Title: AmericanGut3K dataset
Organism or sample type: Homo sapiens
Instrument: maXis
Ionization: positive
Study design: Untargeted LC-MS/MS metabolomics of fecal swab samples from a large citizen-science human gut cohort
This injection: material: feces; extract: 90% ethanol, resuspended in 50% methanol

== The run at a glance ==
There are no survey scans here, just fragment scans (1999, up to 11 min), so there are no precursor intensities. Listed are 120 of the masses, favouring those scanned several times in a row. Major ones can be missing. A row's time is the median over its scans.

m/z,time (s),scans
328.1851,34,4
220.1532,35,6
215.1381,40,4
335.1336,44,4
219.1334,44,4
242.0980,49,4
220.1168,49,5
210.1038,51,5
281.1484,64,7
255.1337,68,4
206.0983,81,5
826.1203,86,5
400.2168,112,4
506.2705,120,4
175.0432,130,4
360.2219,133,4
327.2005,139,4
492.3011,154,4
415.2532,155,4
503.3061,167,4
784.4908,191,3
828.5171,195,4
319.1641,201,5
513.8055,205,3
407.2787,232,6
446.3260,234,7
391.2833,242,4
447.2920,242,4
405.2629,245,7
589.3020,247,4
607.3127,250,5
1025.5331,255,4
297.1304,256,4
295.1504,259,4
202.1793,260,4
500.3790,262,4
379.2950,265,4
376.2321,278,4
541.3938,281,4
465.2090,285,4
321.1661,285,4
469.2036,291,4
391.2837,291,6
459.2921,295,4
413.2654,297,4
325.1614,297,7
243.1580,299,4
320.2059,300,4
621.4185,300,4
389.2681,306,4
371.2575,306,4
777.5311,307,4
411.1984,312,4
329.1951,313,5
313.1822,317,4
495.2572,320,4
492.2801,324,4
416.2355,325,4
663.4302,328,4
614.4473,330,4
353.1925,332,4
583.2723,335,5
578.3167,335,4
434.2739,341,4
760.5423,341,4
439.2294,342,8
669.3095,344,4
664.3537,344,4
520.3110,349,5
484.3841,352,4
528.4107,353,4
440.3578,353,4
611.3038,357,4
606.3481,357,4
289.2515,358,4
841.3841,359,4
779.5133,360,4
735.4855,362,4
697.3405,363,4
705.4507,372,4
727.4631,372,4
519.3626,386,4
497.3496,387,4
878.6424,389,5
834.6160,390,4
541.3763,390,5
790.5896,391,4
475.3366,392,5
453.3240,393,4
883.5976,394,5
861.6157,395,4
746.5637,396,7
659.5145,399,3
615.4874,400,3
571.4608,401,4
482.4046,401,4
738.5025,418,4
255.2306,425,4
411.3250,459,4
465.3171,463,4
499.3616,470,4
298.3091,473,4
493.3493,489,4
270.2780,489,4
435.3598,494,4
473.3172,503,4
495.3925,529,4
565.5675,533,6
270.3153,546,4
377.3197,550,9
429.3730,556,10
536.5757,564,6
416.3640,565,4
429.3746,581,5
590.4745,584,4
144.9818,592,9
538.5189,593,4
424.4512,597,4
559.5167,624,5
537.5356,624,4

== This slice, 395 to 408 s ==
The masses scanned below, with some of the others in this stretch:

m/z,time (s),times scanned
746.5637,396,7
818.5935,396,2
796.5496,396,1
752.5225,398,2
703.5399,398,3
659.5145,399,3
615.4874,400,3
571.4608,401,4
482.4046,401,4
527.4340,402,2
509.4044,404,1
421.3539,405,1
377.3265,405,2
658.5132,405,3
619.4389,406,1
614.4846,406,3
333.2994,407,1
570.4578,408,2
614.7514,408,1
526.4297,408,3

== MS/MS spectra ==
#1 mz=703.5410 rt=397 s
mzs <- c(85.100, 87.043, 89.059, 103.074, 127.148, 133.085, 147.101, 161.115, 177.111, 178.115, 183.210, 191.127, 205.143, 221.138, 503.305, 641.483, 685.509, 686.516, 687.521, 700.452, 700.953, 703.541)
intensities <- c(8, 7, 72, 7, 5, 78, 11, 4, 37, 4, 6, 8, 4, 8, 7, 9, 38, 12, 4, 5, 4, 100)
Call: Fragments with one fitting formula: 147.101 C7H15O3+, 127.148 C9H19+, 89.059 C4H9O2+, 87.043 C4H7O2+, 85.100 C6H13+.

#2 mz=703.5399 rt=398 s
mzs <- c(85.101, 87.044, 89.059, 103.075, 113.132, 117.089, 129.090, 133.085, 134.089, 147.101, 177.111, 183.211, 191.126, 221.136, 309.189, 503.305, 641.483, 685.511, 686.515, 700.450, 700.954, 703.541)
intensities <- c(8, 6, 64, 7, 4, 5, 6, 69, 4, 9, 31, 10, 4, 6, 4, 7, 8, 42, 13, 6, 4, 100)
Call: Best ion formula, uncertain: C35H76NO12+. What was isolated is the M+1 isotope of that ion. Confidence 0.55.

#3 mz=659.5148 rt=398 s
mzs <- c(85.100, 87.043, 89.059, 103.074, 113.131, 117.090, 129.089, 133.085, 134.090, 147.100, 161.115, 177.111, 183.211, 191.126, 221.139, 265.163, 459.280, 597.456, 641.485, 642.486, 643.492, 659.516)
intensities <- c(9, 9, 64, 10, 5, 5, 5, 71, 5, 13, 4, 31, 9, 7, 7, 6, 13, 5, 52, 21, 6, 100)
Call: Best ion formula, uncertain: C33H72NO11+. What was isolated is the M+1 isotope of that ion. Confidence 0.57.

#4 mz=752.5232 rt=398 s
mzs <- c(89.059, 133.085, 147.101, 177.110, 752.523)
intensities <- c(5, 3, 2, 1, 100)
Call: Tentatively the lipid PA 39:6 (C42H71O8P, [M+NH4]+). This scan alone may not settle the call. Confidence 0.64.
Peak assignments: 147.101 = C7H15O3+; 752.523 = C42H75NO8P+ precursor

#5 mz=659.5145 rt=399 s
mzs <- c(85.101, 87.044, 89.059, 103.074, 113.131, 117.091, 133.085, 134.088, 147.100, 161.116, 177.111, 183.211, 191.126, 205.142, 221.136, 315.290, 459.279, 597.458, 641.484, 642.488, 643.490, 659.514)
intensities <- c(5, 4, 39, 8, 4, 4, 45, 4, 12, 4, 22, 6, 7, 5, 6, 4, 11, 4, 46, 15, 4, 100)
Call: Best ion formula, uncertain: C33H72NO11+. What was isolated is the M+1 isotope of that ion. Confidence 0.64.

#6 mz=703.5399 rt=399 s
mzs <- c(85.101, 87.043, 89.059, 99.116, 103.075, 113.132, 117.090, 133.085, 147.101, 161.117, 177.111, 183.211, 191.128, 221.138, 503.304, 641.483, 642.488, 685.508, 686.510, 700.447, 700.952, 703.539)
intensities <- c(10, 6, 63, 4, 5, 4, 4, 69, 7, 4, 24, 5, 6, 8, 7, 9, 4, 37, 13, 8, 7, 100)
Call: Best ion formula, uncertain: C35H76NO12+. What was isolated is the M+1 isotope of that ion. Confidence 0.54.

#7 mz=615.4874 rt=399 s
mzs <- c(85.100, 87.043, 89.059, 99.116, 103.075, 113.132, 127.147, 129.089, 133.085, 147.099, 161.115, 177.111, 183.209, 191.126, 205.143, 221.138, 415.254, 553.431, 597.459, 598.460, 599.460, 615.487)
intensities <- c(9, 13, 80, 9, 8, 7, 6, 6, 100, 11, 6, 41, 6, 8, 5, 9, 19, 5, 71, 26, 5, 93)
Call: Fragments with one fitting formula: 127.147 C9H19+, 113.132 C8H17+, 99.116 C7H15+, 89.059 C4H9O2+, 87.043 C4H7O2+, 85.100 C6H13+.

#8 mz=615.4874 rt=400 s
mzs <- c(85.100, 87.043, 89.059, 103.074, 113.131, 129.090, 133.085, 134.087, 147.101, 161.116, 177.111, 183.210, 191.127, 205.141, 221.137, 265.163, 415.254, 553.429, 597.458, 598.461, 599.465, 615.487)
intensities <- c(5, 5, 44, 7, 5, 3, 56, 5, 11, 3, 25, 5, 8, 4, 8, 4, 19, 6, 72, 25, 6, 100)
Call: Fragments with one fitting formula: 147.101 C7H15O3+, 113.131 C8H17+, 89.059 C4H9O2+, 87.043 C4H7O2+, 85.100 C6H13+.

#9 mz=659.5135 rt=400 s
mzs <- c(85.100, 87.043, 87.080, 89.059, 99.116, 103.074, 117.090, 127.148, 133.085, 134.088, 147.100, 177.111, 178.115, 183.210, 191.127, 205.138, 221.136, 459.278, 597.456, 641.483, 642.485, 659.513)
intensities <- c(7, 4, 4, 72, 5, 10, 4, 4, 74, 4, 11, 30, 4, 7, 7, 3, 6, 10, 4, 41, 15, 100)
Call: Best ion formula, uncertain: C33H72NO11+. What was isolated is the M+1 isotope of that ion. Confidence 0.60.

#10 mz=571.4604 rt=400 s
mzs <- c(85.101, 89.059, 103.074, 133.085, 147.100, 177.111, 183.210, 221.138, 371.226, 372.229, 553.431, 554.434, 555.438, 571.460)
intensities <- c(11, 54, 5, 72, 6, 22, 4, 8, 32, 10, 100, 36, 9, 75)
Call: Fragments with one fitting formula: 89.059 C4H9O2+, 85.101 C6H13+.

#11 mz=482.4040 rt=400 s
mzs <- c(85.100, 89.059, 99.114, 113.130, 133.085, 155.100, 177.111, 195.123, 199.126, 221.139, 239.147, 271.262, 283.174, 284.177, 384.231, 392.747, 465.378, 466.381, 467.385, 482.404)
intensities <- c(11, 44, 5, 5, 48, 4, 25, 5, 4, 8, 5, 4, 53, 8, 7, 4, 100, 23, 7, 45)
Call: C25H56NO7+; most likely C25H52O7 as [M+NH4]+. No structure assigned. Confidence 0.89.
Peak assignments: 85.100 = C6H13+; 239.147 = C10H23O6+; 283.174 = C12H27O7+; 465.378 = C25H53O7+; 482.404 = C25H56NO7+ precursor
Candidates for C25H52O7 [M+NH4]+, with the chance of each: CCCCCCCCCCCCCOCCOCCOCCOCCOCCOCCO: 0.33; CC(C)CCCCCCCCCCOCCOCCOCCOCCOCCOCCO: 0.15; something else: 0.52

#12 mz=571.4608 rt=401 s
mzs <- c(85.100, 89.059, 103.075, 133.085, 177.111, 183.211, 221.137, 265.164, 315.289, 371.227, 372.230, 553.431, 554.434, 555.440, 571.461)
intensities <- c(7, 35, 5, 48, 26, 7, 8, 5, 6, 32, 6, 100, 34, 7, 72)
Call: Fragments with one fitting formula: 103.075 C5H11O2+, 89.059 C4H9O2+, 85.100 C6H13+.

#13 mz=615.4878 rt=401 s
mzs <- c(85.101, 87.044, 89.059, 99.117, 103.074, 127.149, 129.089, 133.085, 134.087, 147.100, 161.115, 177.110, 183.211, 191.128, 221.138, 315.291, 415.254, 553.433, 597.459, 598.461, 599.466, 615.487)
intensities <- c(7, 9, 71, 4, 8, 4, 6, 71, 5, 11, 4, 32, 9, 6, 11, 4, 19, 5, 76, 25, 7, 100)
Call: C31H68NO10+; most likely C31H64O10 as [M+NH4]+. No structure assigned. What was isolated is the M+1 isotope of that ion. Confidence 0.85.

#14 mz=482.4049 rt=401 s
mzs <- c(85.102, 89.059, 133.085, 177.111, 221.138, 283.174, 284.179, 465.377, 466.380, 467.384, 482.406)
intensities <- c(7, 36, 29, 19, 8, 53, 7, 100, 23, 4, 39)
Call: C25H56NO7+; most likely C25H52O7 as [M+NH4]+. No structure assigned. Confidence 0.90.
Peak assignments: 283.174 = C12H27O7+; 465.377 = C25H53O7+; 482.406 = C25H56NO7+ precursor
Candidates for C25H52O7 [M+NH4]+, with the chance of each: CCCCCCCCCCCCCOCCOCCOCCOCCOCCOCCO: 0.33; CC(C)CCCCCCCCCCOCCOCCOCCOCCOCCOCCO: 0.15; something else: 0.52

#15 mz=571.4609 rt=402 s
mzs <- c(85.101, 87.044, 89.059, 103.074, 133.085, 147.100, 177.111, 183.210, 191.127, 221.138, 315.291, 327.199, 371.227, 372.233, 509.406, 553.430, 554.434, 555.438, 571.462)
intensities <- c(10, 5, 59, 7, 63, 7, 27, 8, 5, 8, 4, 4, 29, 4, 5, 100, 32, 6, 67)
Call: Fragments with one fitting formula: 89.059 C4H9O2+, 85.101 C6H13+.

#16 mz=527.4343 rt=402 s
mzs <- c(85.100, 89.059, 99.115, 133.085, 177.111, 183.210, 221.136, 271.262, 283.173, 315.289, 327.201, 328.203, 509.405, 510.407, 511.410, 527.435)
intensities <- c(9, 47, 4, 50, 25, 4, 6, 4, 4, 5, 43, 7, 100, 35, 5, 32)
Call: C27H60NO8+; most likely C27H56O8 as [M+NH4]+. No structure assigned. What was isolated is the M+1 isotope of that ion. Confidence 0.81.

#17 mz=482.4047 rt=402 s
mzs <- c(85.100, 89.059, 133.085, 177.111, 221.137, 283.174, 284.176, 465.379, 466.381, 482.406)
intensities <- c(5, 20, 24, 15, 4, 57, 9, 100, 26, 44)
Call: C25H56NO7+; most likely C25H52O7 as [M+NH4]+. No structure assigned.

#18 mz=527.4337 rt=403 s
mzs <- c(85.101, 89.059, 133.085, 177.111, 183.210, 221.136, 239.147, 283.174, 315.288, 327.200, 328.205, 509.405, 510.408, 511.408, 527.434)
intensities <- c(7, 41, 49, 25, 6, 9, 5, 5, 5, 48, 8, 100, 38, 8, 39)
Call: C27H60NO8+; most likely C27H56O8 as [M+NH4]+. No structure assigned. What was isolated is the M+1 isotope of that ion. Confidence 0.81.

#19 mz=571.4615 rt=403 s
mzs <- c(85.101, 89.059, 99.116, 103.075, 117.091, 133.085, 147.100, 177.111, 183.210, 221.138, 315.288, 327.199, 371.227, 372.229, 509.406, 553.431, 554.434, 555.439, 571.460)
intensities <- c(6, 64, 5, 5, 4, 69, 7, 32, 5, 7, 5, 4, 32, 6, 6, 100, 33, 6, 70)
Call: C29H64NO9+; most likely C29H60O9 as [M+NH4]+. No structure assigned. What was isolated is the M+1 isotope of that ion. Confidence 0.81.

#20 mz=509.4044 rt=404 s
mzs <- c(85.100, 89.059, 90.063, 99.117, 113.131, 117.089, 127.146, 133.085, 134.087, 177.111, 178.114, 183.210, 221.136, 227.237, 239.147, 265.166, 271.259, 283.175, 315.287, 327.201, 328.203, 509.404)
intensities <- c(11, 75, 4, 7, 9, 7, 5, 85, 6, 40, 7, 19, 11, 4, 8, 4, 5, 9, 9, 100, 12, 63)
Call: C27H57O8+; most likely C27H56O8 as [M+H]+. No structure assigned. Confidence 0.90.
Peak assignments: 85.100 = C6H13+; 99.117 = C7H15+; 113.131 = C8H17+; 183.210 = C13H27+; 227.237 = C15H31O+; 239.147 = C10H23O6+; 283.175 = C12H27O7+; 315.287 = C19H39O3+; 327.201 = C14H31O8+; 509.404 = C27H57O8+ precursor
Candidates for C27H56O8 [M+H]+, with the chance of each: CCCCCCCCCCCCCOCCOCCOCCOCCOCCOCCOCCO: 0.27; CC(C)CCCCCCCCCCOCCOCCOCCOCCOCCOCCOCCO: 0.11; something else: 0.62

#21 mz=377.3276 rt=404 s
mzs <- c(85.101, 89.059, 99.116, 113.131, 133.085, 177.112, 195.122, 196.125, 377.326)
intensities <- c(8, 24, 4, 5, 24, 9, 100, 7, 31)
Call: C21H45O5+; most likely C21H44O5 as [M+H]+. No structure assigned. Confidence 0.98.
Peak assignments: 85.101 = C6H13+; 99.116 = C7H15+; 195.122 = C8H19O5+; 377.326 = C21H45O5+ precursor
Candidates for C21H44O5 [M+H]+, with the chance of each: 2-[2-[2-(2-tridecoxyethoxy)ethoxy]ethoxy]ethanol, CCCCCCCCCCCCCOCCOCCOCCOCCO: 0.43; 2-[2-[2-[2-(11-methyldodecoxy)ethoxy]ethoxy]ethoxy]ethanol, CC(C)CCCCCCCCCCOCCOCCOCCOCCO: 0.05; something else: 0.52

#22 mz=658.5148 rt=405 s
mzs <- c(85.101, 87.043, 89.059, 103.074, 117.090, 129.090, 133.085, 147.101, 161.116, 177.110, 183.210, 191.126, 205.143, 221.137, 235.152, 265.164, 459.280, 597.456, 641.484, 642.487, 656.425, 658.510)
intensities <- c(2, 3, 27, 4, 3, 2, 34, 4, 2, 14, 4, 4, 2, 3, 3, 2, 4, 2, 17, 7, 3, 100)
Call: [M+NH4]+ of C33H68O11; a weak lead is C13-Alcohol-10-ethoxylate, CCCCCCCCCCCCCOCCOCCOCCOCCOCCOCCOCCOCCOCCOCCO or something close to it. Confidence 0.52. Class: Organooxygen compounds.
Peak assignments: 85.101 = C6H13+; 87.043 = C4H7O2+; 89.059 = C4H9O2+; 103.074 = C5H11O2+; 117.090 = C6H13O2+; 129.090 = C7H13O2+; 133.085 = C6H13O3+; 147.101 = C7H15O3+; 161.116 = C8H17O3+; 183.210 = C13H27+; 191.126 = C9H19O4+; 205.143 = C10H21O4+; 221.137 = C10H21O5+; 235.152 = C11H23O5+; 265.164 = C12H25O6+; 459.280 = C20H43O11+; 597.456 = C31H65O10+; 658.510 = C33H72NO11+ precursor
Candidates for C33H68O11 [M+NH4]+, with the chance of each: C13-Alcohol-10-ethoxylate, CCCCCCCCCCCCCOCCOCCOCCOCCOCCOCCOCCOCCOCCOCCO: 0.40; CC(C)CCCCCCCCCCOCCOCCOCCOCCOCCOCCOCCOCCOCCOCCO: 0.07; something else: 0.53

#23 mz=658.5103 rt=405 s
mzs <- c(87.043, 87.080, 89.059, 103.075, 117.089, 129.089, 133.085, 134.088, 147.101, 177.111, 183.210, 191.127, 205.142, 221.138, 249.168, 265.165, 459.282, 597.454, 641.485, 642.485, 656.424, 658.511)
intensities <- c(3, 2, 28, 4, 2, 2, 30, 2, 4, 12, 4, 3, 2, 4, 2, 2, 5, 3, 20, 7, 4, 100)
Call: Fragments with one fitting formula: 89.059 C4H9O2+, 87.043 C4H7O2+.

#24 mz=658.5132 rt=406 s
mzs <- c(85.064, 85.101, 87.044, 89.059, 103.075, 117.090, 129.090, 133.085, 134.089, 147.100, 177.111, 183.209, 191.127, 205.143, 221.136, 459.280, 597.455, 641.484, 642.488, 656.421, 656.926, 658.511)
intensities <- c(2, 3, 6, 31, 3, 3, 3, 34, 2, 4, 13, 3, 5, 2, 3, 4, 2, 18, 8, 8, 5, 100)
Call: Neutral losses: NH3 to 641.484. Fragments with one fitting formula: 103.075 C5H11O2+, 89.059 C4H9O2+, 87.044 C4H7O2+, 85.101 C6H13+.

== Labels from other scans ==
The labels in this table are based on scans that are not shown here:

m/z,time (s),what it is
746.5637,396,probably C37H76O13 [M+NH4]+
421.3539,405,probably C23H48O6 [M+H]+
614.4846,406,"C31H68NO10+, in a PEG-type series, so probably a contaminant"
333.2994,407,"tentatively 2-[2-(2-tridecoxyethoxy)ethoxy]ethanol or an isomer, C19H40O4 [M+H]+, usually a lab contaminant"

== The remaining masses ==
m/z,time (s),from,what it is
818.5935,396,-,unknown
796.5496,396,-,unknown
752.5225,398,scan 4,"tentatively PA 39:6, C42H71O8P [M+NH4]+"
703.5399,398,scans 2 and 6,"perhaps an isotope peak of C35H76NO12+, in a PEG-type series, so probably a contaminant"
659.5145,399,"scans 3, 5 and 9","perhaps an isotope peak of C33H72NO11+, in a PEG-type series, so probably a contaminant"
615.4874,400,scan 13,"perhaps an isotope peak of C31H68NO10+, in a PEG-type series, so probably a contaminant"
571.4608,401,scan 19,"perhaps an isotope peak of C29H64NO9+, in a PEG-type series, so probably a contaminant"
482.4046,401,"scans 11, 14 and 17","probably C25H52O7 [M+NH4]+, in a PEG-type series, so probably a contaminant"
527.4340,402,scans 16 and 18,"perhaps an isotope peak of C27H60NO8+, in a PEG-type series, so probably a contaminant"
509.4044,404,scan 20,probably C27H56O8 [M+H]+
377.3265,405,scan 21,probably C21H44O5 [M+H]+
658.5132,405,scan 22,"tentatively C13-Alcohol-10-ethoxylate or an isomer, C33H68O11 [M+NH4]+, usually a lab contaminant"
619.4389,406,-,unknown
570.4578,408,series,"probably a PEG-type polymer or detergent, in a series 44.026 Da apart in neutral mass"
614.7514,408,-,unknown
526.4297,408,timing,probably [M+NH4]+ of the molecule that gives 509.4044 (C27H56O8)

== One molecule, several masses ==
- At 404 s, 2 masses probably come from one molecule, C27H56O8: 509.4044 [M+H]+ and 526.4297 [M+NH4]+.